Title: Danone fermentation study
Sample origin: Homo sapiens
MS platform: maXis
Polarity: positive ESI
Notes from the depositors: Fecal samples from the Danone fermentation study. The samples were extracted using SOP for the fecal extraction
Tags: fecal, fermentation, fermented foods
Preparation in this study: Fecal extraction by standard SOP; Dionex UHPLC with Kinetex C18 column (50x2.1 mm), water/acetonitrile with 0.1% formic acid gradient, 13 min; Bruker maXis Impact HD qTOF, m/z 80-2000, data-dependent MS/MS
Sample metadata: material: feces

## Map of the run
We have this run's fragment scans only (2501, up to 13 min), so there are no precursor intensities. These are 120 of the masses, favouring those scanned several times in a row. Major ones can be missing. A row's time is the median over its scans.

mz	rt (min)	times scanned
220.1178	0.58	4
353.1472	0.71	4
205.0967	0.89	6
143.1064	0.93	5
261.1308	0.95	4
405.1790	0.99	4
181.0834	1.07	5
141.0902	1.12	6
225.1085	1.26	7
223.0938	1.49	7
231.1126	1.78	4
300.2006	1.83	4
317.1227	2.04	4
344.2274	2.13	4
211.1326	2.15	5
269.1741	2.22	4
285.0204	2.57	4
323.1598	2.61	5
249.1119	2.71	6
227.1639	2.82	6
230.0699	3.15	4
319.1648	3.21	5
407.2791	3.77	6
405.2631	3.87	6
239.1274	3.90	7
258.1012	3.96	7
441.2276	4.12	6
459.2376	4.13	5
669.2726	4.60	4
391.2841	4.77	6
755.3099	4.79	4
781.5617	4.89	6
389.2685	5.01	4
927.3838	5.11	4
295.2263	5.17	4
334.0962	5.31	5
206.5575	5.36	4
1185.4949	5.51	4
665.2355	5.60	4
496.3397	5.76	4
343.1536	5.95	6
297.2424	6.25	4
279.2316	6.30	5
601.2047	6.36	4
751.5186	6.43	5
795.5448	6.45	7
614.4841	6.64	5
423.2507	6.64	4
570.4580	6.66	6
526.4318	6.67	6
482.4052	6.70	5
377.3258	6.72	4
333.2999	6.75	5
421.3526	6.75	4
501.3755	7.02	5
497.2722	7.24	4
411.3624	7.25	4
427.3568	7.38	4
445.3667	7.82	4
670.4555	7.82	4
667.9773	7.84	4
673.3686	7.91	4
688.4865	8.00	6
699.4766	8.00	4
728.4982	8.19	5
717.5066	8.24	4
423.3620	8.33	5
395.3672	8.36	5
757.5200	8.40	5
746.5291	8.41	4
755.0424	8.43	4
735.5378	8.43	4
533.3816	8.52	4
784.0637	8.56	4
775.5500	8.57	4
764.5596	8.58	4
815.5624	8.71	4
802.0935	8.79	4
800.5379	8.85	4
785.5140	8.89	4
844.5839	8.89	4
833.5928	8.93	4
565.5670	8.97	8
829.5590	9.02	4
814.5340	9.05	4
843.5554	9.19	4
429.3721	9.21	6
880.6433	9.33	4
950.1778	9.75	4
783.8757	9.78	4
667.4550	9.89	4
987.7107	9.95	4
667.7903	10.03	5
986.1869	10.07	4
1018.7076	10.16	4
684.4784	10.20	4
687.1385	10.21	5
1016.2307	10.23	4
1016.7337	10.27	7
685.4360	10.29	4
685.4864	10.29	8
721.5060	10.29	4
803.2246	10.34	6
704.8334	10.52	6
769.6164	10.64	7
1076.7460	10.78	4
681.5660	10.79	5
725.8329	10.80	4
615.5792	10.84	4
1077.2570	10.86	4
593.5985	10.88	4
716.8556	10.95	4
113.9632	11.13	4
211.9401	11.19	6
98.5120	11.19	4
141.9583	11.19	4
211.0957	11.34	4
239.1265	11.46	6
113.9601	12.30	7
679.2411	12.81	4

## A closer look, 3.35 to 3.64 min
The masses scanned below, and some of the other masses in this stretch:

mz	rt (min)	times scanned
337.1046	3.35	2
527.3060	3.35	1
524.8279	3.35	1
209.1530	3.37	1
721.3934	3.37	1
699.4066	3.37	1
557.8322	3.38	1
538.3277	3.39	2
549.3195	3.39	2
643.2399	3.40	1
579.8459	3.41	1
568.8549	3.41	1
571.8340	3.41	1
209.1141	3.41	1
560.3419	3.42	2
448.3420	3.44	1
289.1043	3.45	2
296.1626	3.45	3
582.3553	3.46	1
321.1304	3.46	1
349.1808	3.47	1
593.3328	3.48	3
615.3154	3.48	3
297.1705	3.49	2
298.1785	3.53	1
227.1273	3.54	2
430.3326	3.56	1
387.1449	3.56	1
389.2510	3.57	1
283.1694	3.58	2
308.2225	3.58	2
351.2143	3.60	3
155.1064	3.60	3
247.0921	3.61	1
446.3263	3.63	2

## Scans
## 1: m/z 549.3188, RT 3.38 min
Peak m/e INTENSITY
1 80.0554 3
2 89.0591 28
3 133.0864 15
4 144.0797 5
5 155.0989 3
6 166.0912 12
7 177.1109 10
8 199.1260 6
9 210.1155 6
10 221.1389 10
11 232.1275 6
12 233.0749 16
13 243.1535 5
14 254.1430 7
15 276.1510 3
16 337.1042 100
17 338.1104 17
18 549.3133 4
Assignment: Fragments with one fitting formula: 133.0864 C6H13O3+, 89.0591 C4H9O2+. Possible markers: 89.0591 (polyethylene glycol unit).

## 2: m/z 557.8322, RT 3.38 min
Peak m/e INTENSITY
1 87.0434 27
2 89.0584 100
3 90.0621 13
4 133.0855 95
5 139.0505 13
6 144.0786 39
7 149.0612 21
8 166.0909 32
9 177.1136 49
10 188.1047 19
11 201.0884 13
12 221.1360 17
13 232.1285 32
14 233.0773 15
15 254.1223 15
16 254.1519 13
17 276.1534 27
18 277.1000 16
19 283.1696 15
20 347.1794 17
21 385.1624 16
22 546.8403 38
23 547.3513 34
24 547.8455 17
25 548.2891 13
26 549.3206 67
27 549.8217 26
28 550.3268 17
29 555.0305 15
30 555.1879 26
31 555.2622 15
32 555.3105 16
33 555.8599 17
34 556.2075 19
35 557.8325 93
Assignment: Fragments with one fitting formula: 139.0505 C6H7N2O2+, 133.0855 C6H13O3+, 87.0434 C4H7O2+. Possible markers: 133.0855 (polyethylene glycol unit).

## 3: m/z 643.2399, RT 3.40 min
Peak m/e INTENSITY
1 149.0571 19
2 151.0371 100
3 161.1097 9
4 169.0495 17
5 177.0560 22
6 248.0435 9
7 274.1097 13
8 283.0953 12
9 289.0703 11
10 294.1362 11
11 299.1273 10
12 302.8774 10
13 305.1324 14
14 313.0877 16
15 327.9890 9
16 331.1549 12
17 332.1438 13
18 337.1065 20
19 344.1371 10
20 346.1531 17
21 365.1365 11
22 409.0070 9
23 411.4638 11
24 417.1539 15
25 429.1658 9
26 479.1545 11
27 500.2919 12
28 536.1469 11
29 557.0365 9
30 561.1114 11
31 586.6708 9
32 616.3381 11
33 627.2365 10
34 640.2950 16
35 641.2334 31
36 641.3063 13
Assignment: Best ion formula, uncertain: C33H39O13+. A better scan would help confirm this. Much of the strong signal is not assigned to this ion.

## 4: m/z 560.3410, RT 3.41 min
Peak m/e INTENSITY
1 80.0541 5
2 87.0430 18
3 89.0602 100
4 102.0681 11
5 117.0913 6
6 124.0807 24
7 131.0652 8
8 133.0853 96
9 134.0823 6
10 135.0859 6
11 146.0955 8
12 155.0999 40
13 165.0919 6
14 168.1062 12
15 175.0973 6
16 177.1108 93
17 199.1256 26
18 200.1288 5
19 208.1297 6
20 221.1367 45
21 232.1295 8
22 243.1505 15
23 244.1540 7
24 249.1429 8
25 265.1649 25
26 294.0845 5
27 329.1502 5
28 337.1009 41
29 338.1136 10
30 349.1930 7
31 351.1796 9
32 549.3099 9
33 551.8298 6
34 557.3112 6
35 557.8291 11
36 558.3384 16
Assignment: Best ion formula, uncertain: C28H50NO10+. A better scan would help confirm this. (p = 0.81).
Fragment ions:
  m/z 87.0430 C4H7O2+
  m/z 89.0602 C4H9O2+
  m/z 117.0913 C6H13O2+
  m/z 133.0853 C6H13O3+
  m/z 146.0955 C10H12N+
  m/z 265.1649 C12H25O6+
  m/z 337.1009 C12H19NO10+•

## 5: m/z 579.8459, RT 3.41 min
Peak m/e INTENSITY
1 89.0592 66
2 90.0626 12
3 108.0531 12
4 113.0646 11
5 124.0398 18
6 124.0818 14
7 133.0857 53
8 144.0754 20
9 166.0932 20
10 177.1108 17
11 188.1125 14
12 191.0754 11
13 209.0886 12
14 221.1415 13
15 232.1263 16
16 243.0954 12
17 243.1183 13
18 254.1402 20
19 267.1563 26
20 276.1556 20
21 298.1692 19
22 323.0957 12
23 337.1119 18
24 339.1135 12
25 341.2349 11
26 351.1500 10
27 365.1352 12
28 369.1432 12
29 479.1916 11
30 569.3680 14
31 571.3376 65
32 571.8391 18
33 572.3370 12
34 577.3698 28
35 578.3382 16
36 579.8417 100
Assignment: Fragments with one fitting formula: 133.0857 C6H13O3+, 124.0398 C6H6NO2+, 89.0592 C4H9O2+. Possible markers: 133.0857 (polyethylene glycol unit), 89.0592 (polyethylene glycol unit).

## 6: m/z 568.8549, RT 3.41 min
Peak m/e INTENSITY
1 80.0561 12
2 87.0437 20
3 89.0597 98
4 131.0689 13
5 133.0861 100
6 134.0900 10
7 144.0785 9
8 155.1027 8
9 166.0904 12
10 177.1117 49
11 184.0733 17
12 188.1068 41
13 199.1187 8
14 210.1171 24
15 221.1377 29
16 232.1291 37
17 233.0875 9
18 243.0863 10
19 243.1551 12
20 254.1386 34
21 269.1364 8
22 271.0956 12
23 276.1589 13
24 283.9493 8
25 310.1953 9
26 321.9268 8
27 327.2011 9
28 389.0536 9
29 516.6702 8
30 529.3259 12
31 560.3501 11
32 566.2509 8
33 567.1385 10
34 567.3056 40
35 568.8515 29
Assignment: Fragments with one fitting formula: 133.0861 C6H13O3+, 89.0597 C4H9O2+, 87.0437 C4H7O2+. Possible markers: 133.0861 (polyethylene glycol unit), 89.0597 (polyethylene glycol unit).

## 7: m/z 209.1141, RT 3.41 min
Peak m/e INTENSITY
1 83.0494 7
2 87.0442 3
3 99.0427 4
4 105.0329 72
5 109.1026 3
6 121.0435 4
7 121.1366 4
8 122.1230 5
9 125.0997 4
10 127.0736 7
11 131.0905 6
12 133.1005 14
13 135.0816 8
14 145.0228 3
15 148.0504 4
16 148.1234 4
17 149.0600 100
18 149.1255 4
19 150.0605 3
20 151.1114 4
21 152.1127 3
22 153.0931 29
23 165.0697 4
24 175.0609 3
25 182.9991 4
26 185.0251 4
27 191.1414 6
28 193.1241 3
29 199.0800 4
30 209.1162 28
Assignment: Best ion formula, uncertain: C10H18NaO3+. A better scan would help confirm this. Much of the strong signal is not assigned to this ion.

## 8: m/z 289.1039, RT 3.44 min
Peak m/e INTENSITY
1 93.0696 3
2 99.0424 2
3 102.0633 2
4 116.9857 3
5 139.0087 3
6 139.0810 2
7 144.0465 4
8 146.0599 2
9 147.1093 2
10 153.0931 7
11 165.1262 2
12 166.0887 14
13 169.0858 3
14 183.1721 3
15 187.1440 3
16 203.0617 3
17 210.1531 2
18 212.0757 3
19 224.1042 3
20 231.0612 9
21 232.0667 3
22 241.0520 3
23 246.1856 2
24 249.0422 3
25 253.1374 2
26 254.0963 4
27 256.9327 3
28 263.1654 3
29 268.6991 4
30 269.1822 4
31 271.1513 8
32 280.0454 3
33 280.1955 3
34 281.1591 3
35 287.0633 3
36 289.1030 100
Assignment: Best ion formula, uncertain: C14H18NaO5+. A better scan would help confirm this.

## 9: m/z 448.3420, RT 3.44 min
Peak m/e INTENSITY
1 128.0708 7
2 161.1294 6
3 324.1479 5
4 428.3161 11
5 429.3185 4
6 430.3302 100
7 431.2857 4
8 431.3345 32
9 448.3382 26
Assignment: Ion formula C27H46NO4+; adduct and structure open. A better scan would help confirm this. (p = 0.96).
Fragment ions:
  m/z 128.0708 C6H10NO2+
  m/z 430.3302 C27H44NO3+
  m/z 448.3382 C27H46NO4+ (precursor)

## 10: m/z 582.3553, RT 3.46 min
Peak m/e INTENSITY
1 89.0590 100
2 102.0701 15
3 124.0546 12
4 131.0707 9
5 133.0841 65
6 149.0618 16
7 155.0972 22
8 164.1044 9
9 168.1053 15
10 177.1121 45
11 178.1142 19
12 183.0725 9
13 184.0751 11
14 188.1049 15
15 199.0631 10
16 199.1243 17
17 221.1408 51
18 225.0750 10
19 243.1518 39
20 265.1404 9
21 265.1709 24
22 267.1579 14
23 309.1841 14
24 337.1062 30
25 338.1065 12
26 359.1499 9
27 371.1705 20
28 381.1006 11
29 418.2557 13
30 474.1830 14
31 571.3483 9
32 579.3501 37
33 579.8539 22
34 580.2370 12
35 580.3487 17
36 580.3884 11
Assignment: Fragments with one fitting formula: 131.0707 C6H11O3+, 89.0590 C4H9O2+. Possible markers: 89.0590 (polyethylene glycol unit).

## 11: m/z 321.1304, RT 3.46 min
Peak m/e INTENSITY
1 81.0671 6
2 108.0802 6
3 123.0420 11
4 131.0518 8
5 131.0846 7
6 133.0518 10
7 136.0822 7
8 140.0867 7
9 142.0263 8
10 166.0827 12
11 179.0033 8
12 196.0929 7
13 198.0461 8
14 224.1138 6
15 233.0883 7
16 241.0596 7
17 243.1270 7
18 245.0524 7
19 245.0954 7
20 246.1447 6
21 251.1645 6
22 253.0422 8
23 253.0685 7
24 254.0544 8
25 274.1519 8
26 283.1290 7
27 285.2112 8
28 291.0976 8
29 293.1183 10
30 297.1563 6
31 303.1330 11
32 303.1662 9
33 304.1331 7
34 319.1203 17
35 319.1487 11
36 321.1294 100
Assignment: Best ion formula, uncertain: C15H22NaO6+. A better scan would help confirm this.

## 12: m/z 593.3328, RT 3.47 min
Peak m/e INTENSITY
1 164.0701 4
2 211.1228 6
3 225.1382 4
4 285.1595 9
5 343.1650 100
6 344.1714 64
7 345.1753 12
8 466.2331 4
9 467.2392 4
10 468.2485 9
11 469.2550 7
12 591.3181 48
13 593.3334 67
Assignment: Likely formula C33H44N4O6 ([M+H]+, ion C33H45N4O6+). (p = 0.86). Likely class: Tetrapyrroles and derivatives.
Chance of each structure for C33H44N4O6 [M+H]+:
  12% CCC1=C(C)C(=O)NC1CC1=NC(=Cc2[nH]c(CC3NC(=O)C(CC)C3C)c(C)c2CCC(=O)O)C(CCC(=O)O)=C1C (in silico)
  4% CCC=C(C)C(Cc1[nH]c(C=C2N=C(CC3NC(=O)C(C)=C3CC)C(C)=C2CCC(=O)O)c(CCC(=O)O)c1C)NC=O
  84% not listed
Fragment ions:
  m/z 164.0701 C9H10NO2+
  m/z 211.1228 C14H15N2+
  m/z 285.1595 C17H21N2O2+
  m/z 343.1650 C19H23N2O4+
  m/z 344.1714 C19H24N2O4+•
  m/z 468.2485 C26H34N3O5+
  m/z 593.3334 C33H45N4O6+ (precursor)

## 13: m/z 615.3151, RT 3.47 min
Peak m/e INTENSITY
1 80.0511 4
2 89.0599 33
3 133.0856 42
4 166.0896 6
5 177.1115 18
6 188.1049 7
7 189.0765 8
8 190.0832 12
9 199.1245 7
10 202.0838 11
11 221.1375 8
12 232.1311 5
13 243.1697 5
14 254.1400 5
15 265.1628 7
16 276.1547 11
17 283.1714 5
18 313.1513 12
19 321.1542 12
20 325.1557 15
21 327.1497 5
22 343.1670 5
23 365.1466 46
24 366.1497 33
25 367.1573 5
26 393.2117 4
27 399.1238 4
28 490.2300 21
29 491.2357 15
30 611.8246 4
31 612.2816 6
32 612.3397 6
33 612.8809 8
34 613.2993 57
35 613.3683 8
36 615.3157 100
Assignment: Elutes with scan 12, and the two masses fit one molecule, C33H44N4O6, as [M+H]+ there and [M+Na]+ here. That would make the ion C33H44N4NaO6+.
Chance of each structure for C33H44N4O6 [M+Na]+:
  34% Urobilinogen, CCC1=C(C)C(Cc2[nH]c(Cc3[nH]c(CC4NC(=O)C(C)=C4CC)c(C)c3CCC(=O)O)c(CCC(=O)O)c2C)NC1=O
  66% not listed
Fragment ions:
  m/z 188.1049 C10H15NNaO+
  m/z 190.0832 C9H13NNaO2+
  m/z 202.0838 C10H13NNaO2+
  m/z 232.1311 C12H19NNaO2+
  m/z 243.1697 C12H23N2O3+
  m/z 265.1628 C11H22N4NaO2+
  m/z 276.1547 C11H22N3O5+
  m/z 325.1557 C22H22NaO+
  m/z 327.1497 C22H19N2O+
  m/z 343.1670 C22H24NaO2+
  m/z 366.1497 C14H23N4NaO6+•
  m/z 367.1573 C14H24N4NaO6+
  m/z 490.2300 C26H33N3NaO5+
  m/z 615.3157 C33H44N4NaO6+ (precursor)

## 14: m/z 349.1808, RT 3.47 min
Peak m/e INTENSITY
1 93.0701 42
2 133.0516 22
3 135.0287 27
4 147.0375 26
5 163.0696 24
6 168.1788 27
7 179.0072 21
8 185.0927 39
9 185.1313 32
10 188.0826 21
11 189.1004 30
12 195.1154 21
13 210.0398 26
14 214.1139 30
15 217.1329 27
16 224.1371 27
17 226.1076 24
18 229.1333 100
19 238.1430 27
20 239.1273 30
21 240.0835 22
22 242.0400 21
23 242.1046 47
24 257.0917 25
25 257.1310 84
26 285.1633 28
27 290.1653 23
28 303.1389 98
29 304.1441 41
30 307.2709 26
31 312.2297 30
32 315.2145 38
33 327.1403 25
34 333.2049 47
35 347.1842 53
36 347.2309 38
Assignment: Precursor loses C2H6O to 303.1389. Fragments with one fitting formula: 93.0701 C7H9+.

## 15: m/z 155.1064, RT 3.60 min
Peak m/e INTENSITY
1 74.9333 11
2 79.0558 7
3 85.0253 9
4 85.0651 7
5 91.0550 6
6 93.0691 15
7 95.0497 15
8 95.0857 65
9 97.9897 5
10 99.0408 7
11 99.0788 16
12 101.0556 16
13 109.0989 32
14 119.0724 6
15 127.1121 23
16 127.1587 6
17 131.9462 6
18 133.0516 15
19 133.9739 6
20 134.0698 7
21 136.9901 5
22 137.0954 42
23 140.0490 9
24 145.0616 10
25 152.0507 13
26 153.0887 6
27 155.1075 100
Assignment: Ion formula C9H15O2+; adduct and structure open. (p = 1.00).
Chance of each structure for C9H14O2 [M+H]+:
  21% 5-pentyl-3H-furan-2-one, CCCCCC1=CCC(=O)O1
  6% 5-methyl-1-oxaspiro[3.5]nonan-2-one, CC1CCCCC12CC(=O)O2
  73% not listed
Fragment ions:
  m/z 85.0651 C5H9O+
  m/z 91.0550 C7H7+
  m/z 93.0691 C7H9+
  m/z 95.0497 C6H7O+
  m/z 95.0857 C7H11+
  m/z 127.1121 C8H15O+
  m/z 137.0954 C9H13O+
  m/z 155.1075 C9H15O2+ (precursor)

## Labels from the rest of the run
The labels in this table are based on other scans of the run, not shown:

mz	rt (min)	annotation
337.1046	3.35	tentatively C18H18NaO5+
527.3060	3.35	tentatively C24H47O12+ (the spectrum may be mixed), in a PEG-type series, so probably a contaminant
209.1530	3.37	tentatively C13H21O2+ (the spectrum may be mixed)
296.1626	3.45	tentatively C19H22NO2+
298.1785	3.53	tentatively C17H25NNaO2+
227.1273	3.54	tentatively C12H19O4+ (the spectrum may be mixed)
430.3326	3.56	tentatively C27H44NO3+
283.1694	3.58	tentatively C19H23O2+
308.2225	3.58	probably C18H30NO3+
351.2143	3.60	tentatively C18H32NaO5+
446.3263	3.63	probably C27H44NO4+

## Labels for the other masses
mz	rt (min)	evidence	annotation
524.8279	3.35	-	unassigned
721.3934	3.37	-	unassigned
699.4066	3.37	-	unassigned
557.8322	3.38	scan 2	unassigned
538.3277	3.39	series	probably a PEG-type polymer or detergent, in a series with steps of C2H4O
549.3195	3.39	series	probably a PEG-type polymer or detergent, in a series with steps of C2H4O
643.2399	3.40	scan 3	tentatively C33H39O13+ (the spectrum may be mixed)
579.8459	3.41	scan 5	unassigned
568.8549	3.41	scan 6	unassigned
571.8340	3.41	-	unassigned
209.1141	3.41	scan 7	tentatively C10H18NaO3+ (the spectrum may be mixed)
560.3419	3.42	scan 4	tentatively C28H50NO10+, in a PEG-type series, so probably a contaminant
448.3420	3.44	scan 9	probably C27H46NO4+
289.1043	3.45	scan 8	tentatively C14H18NaO5+
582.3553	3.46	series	probably a PEG-type polymer or detergent, in a series with steps of C2H4O
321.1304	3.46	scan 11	tentatively C15H22NaO6+
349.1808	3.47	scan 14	unassigned
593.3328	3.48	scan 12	probably C33H44N4O6 [M+H]+
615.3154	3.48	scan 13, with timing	probably [M+Na]+ of the molecule that gives 593.3328 (C33H44N4O6)
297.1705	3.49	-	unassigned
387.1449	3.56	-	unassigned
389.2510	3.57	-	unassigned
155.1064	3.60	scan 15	C9H15O2+
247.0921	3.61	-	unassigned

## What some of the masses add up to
- At 3.48 min, 2 masses probably come from one molecule, C33H44N4O6: 593.3328 [M+H]+ and 615.3154 [M+Na]+.